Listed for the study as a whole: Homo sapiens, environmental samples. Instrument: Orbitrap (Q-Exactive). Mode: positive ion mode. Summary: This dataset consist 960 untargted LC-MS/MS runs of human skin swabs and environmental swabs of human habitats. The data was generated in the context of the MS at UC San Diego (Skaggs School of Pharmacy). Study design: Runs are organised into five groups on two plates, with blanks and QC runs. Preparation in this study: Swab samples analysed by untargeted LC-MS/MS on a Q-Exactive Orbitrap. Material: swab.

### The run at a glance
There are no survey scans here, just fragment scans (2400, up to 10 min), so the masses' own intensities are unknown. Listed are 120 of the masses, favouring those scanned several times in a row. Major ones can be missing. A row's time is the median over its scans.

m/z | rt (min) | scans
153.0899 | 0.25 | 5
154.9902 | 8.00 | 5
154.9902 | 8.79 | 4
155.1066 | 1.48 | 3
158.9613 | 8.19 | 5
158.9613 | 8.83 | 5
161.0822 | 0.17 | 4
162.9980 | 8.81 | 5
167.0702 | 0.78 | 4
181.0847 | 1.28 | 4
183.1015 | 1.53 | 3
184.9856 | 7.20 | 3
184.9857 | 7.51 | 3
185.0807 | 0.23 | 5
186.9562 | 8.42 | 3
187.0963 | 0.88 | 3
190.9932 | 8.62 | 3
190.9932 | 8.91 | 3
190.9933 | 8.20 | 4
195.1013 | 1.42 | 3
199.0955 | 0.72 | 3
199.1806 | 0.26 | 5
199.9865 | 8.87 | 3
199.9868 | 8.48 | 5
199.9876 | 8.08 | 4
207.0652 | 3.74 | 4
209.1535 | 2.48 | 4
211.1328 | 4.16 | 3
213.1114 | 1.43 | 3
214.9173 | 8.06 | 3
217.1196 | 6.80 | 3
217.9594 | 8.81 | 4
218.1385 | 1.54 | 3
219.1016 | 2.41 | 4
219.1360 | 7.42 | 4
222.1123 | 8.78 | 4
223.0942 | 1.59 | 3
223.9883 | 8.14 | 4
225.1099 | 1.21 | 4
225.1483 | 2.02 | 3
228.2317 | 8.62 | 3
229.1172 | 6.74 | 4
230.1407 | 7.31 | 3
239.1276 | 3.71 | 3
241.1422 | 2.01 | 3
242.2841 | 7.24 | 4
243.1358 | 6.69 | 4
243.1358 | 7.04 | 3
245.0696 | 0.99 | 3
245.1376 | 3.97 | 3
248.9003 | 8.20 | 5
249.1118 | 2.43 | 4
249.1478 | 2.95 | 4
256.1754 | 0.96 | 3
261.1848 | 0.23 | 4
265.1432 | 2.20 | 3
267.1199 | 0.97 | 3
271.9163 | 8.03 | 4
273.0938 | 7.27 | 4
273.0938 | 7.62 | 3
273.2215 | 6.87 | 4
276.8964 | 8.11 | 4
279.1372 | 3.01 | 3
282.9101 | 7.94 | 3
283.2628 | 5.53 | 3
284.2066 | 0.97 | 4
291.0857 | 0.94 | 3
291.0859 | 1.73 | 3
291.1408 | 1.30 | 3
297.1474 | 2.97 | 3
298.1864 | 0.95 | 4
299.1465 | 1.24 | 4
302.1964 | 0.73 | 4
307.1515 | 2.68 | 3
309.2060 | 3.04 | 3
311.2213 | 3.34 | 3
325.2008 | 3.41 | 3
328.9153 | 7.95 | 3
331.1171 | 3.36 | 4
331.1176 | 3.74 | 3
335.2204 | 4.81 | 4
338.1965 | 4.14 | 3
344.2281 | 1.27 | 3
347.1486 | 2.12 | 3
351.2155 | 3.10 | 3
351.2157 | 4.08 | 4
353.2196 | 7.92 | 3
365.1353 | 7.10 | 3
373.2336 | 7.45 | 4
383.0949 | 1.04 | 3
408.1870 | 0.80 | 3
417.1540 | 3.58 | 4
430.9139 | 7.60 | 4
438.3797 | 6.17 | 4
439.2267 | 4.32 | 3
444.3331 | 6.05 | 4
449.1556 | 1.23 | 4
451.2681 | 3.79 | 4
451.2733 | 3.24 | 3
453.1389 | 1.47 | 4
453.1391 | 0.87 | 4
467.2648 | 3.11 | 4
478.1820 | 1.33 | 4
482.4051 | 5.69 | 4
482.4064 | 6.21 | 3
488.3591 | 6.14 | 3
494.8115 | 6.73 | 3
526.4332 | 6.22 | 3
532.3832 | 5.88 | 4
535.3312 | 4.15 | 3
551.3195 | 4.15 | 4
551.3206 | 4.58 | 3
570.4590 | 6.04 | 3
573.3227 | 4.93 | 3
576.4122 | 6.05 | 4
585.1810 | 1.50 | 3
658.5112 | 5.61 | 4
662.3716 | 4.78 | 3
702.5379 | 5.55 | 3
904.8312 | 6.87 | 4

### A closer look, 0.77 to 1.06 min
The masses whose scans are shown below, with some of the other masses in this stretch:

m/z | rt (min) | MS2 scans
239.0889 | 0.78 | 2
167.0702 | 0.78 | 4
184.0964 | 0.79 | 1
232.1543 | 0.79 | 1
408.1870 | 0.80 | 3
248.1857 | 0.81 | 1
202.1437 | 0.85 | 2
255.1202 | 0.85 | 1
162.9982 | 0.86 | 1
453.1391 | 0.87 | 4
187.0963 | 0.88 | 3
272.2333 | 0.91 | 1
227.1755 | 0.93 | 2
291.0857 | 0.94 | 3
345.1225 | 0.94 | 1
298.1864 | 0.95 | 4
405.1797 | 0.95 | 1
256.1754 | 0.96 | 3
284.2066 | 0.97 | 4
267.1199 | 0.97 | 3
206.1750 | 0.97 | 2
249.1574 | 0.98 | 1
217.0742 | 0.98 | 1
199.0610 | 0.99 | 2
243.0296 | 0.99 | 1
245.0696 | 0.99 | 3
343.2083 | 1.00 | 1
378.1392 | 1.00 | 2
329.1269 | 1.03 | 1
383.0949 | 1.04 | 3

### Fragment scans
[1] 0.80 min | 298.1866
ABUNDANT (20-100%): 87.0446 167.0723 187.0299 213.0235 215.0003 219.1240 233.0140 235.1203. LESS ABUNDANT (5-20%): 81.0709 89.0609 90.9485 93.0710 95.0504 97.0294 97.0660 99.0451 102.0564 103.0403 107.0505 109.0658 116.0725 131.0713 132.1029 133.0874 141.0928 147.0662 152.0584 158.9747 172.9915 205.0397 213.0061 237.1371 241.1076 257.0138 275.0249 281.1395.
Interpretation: Tentative composition C12H28NO7+. This scan alone may not settle the call.

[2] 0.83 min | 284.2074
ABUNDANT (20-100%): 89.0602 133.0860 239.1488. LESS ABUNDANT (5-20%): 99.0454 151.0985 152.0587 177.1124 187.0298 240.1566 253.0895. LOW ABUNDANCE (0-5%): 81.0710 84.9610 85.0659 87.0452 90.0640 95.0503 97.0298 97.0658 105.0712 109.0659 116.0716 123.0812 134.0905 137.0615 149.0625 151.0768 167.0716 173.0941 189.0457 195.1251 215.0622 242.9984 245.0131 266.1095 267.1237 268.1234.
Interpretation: Ion C12H30NO6+, likely [M+NH4]+ of C12H26O6; structure open. This scan alone may not settle the call. Estimated probability 0.74.
Peak formulas, by exact mass:
  239.1488 C10H23O6+ (C2H7N lost)
  133.0860 C6H13O3+
  89.0602 C4H9O2+

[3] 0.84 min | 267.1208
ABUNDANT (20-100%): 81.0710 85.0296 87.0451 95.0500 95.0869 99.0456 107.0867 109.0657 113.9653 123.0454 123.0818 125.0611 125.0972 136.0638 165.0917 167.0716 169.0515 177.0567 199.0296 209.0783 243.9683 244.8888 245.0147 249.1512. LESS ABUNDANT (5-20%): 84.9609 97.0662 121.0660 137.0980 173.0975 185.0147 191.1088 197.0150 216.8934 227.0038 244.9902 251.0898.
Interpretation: No confident formula. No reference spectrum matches.

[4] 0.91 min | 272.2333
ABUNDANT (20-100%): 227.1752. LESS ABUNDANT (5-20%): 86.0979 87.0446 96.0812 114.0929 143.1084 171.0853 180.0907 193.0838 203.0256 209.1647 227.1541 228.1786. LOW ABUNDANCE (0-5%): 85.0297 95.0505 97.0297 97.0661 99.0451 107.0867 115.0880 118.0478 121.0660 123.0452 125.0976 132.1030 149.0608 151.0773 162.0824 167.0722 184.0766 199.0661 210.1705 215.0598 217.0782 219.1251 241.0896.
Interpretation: Neutral losses: C2H7N to 227.1752. Small ions: 96.0812 C6H10N+, 87.0446 C4H7O2+. Tentative formulas, best first: C14H30N3O2+, score 0.09. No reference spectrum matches.

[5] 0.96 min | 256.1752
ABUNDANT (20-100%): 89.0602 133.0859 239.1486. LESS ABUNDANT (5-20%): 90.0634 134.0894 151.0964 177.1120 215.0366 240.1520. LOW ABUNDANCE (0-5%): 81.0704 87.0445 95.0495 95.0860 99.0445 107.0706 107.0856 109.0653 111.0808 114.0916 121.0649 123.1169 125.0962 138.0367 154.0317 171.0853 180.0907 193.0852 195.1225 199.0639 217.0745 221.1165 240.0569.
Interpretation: [M+NH4]+ of C10H22O6, probably pentaethylene glycol, OCCOCCOCCOCCOCCO. Estimated probability 0.90. Likely class: Organooxygen compounds.
Peak formulas, by exact mass:
  239.1486 C10H23O6+ (NH3 lost)
  177.1120 C8H17O4+
  151.0964 C6H15O4+ (C4H11NO2 lost)
  133.0859 C6H13O3+
  89.0602 C4H9O2+
Possible structures for C10H22O6 [M+NH4]+ (probability):
  pentaethylene glycol, OCCOCCOCCOCCOCCO (0.90)
  other (0.10)

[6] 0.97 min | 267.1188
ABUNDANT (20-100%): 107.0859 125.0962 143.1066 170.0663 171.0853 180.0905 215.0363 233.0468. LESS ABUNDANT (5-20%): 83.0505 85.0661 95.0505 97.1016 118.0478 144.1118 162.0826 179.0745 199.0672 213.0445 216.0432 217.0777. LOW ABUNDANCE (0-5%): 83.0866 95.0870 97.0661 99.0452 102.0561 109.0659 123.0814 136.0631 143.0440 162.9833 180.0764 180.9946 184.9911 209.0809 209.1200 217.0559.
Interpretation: Small ions: 143.1066 C8H15O2+, 107.0859 C8H11+, 97.1016 C7H13+. No confident formula. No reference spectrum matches.

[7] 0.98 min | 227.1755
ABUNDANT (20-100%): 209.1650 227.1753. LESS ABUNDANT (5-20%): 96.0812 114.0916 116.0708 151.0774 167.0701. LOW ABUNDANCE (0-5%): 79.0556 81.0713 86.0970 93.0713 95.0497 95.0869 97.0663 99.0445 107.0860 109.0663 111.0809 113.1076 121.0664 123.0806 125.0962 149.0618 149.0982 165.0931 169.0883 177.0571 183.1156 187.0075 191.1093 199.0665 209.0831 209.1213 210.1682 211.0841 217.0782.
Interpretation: Composition C12H23N2O2+; not identified further. This scan alone may not settle the call. Estimated probability 0.91.
Peak formulas, by exact mass:
  227.1753 precursor
  209.1650 C12H21N2O+ (H2O lost)
  116.0708 C5H10NO2+ (C7H13N lost)
  114.0916 C6H12NO+ (C6H11NO lost)
  113.1076 C6H13N2+ (C6H10O2 lost)
  111.0809 C7H11O+ (C5H12N2O lost)
  107.0860 C8H11+ (C4H12N2O2 lost)
  99.0445 C5H7O2+ (C7H16N2 lost)
  96.0812 C6H10N+ (C6H13NO2 lost)
  95.0497 C6H7O+ (C6H16N2O lost)
  86.0970 C5H12N+ (C7H11NO2 lost)

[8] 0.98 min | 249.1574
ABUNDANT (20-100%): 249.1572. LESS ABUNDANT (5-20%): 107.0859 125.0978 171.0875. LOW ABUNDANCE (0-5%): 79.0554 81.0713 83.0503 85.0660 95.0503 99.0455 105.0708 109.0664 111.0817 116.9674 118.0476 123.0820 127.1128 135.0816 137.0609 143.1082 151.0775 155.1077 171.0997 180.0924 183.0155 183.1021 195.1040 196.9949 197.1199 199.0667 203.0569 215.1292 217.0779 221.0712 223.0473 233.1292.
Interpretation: Composition C12H22N2NaO2+; not identified further. This scan alone may not settle the call.

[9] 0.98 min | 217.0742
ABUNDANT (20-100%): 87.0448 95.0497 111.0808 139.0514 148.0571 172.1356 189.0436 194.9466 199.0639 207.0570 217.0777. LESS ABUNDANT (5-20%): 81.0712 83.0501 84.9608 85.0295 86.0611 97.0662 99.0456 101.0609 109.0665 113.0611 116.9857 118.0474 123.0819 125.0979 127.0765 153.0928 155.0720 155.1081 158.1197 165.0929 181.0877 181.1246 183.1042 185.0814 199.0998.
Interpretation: Neutral losses: H2O to 199.0639, C2H4 to 189.0436. Small ions: 111.0808 C7H11O+, 95.0497 C6H7O+. No confident formula. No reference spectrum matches.

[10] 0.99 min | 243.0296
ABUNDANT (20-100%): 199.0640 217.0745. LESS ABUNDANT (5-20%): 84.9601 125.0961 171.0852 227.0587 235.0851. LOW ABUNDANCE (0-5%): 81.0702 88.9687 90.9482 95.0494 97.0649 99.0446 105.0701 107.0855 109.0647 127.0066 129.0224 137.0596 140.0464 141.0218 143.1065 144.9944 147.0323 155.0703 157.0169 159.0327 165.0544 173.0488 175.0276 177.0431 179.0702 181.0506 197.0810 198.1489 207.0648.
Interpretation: Reads as iron adduct ion (FeC7H13N3O3+). Estimated probability 0.73.

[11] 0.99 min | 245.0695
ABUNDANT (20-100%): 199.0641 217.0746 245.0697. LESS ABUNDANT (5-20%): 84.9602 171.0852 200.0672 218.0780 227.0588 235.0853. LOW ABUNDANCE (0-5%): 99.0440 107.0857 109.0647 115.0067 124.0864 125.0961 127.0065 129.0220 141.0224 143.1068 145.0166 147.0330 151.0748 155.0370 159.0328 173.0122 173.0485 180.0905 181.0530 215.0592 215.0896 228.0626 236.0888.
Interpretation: Likely metal adduct ion. Estimated probability 0.85.

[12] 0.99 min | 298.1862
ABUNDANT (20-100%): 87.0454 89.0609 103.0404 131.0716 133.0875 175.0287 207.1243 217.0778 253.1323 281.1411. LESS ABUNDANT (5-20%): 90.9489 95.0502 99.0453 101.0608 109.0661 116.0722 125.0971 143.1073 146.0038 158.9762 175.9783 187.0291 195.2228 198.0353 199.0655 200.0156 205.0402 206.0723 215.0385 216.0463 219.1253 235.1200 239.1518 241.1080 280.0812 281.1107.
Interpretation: Composition C12H28NO7+; not identified further. This scan alone may not settle the call.

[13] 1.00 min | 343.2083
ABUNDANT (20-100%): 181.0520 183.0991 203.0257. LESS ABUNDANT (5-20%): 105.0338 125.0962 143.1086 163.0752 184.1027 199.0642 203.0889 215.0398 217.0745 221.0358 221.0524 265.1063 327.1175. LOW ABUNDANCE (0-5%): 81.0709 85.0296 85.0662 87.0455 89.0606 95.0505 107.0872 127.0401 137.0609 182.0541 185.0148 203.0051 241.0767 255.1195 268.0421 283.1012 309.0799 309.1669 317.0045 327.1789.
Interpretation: Tentative composition C16H32NaO6+. Estimated probability 0.85.
Peak formulas, by exact mass:
  327.1789 C15H28NaO6+ (CH4 lost)
  203.0889 C7H16NaO5+ (C9H16O lost)
  183.0991 C8H16NaO3+ (C8H16O3 lost)
  163.0752 C10H11O2+
  105.0338 C7H5O+

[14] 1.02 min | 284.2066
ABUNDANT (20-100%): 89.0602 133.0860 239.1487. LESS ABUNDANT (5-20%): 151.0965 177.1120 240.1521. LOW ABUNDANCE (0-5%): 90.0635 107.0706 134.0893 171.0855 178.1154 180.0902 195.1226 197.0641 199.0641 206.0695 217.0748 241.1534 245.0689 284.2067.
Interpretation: [M+NH4]+ of C12H26O6; best candidate, uncertain: 3,6,9,12,15-Pentaoxaheptadecan-1-ol, CCOCCOCCOCCOCCOCCO. Estimated probability 0.55. Likely class: Organooxygen compounds.
Peak formulas, by exact mass:
  284.2067 precursor
  239.1487 C10H23O6+ (C2H7N lost)
  151.0965 C6H15O4+ (C6H15NO2 lost)
  133.0860 C6H13O3+
  89.0602 C4H9O2+
Possible structures for C12H26O6 [M+NH4]+ (probability):
  3,6,9,12,15-Pentaoxaheptadecan-1-ol, CCOCCOCCOCCOCCOCCO (0.55)
  other (0.45)

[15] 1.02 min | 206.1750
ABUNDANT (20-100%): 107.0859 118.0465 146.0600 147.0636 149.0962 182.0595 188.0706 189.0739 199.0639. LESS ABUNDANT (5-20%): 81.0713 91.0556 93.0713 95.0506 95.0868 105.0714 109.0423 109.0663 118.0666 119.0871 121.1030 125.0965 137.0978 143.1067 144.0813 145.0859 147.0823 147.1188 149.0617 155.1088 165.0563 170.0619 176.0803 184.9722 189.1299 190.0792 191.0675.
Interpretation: Tentative composition C10H24NO3+. Much of the strong signal is not assigned to this ion.

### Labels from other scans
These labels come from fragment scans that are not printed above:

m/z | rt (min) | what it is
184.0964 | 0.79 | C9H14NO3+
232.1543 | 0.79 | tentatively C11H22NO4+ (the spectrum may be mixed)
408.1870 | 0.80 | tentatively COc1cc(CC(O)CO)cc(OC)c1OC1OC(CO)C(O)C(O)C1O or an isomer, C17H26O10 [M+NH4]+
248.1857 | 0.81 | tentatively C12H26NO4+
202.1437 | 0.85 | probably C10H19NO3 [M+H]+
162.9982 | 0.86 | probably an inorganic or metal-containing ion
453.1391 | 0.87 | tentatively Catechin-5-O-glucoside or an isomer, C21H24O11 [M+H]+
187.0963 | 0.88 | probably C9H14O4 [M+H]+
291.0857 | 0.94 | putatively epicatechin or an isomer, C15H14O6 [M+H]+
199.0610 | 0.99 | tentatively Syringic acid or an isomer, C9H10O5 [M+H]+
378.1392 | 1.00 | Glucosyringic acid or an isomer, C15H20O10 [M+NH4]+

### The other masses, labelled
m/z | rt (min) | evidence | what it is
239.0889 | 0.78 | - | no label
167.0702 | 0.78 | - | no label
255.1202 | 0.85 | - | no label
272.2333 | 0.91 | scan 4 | no label
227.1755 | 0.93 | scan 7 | probably C12H23N2O2+
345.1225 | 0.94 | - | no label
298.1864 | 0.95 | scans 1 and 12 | tentatively C12H28NO7+
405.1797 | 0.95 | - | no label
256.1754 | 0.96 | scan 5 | likely pentaethylene glycol, C10H22O6 [M+NH4]+, usually a lab contaminant
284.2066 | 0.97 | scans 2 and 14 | tentatively 3,6,9,12,15-Pentaoxaheptadecan-1-ol, C12H26O6 [M+NH4]+, usually a lab contaminant
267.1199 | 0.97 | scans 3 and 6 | no label
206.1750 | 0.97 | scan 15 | tentatively C10H24NO3+ (the spectrum may be mixed)
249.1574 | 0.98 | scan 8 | probably C12H22N2NaO2+
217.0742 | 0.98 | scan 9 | no label
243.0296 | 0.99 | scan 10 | probably an iron adduct ion
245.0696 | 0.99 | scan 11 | probably a metal adduct ion
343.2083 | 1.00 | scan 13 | tentatively C16H32NaO6+
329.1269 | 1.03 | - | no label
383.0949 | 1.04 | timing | probably [M+Na]+ of the molecule that gives 378.1392 (Glucosyringic acid or an isomer)

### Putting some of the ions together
- At 1.00 min, 2 masses probably come from one molecule, Glucosyringic acid or an isomer (C15H20O10): 378.1392 [M+NH4]+ and 383.0949 [M+Na]+.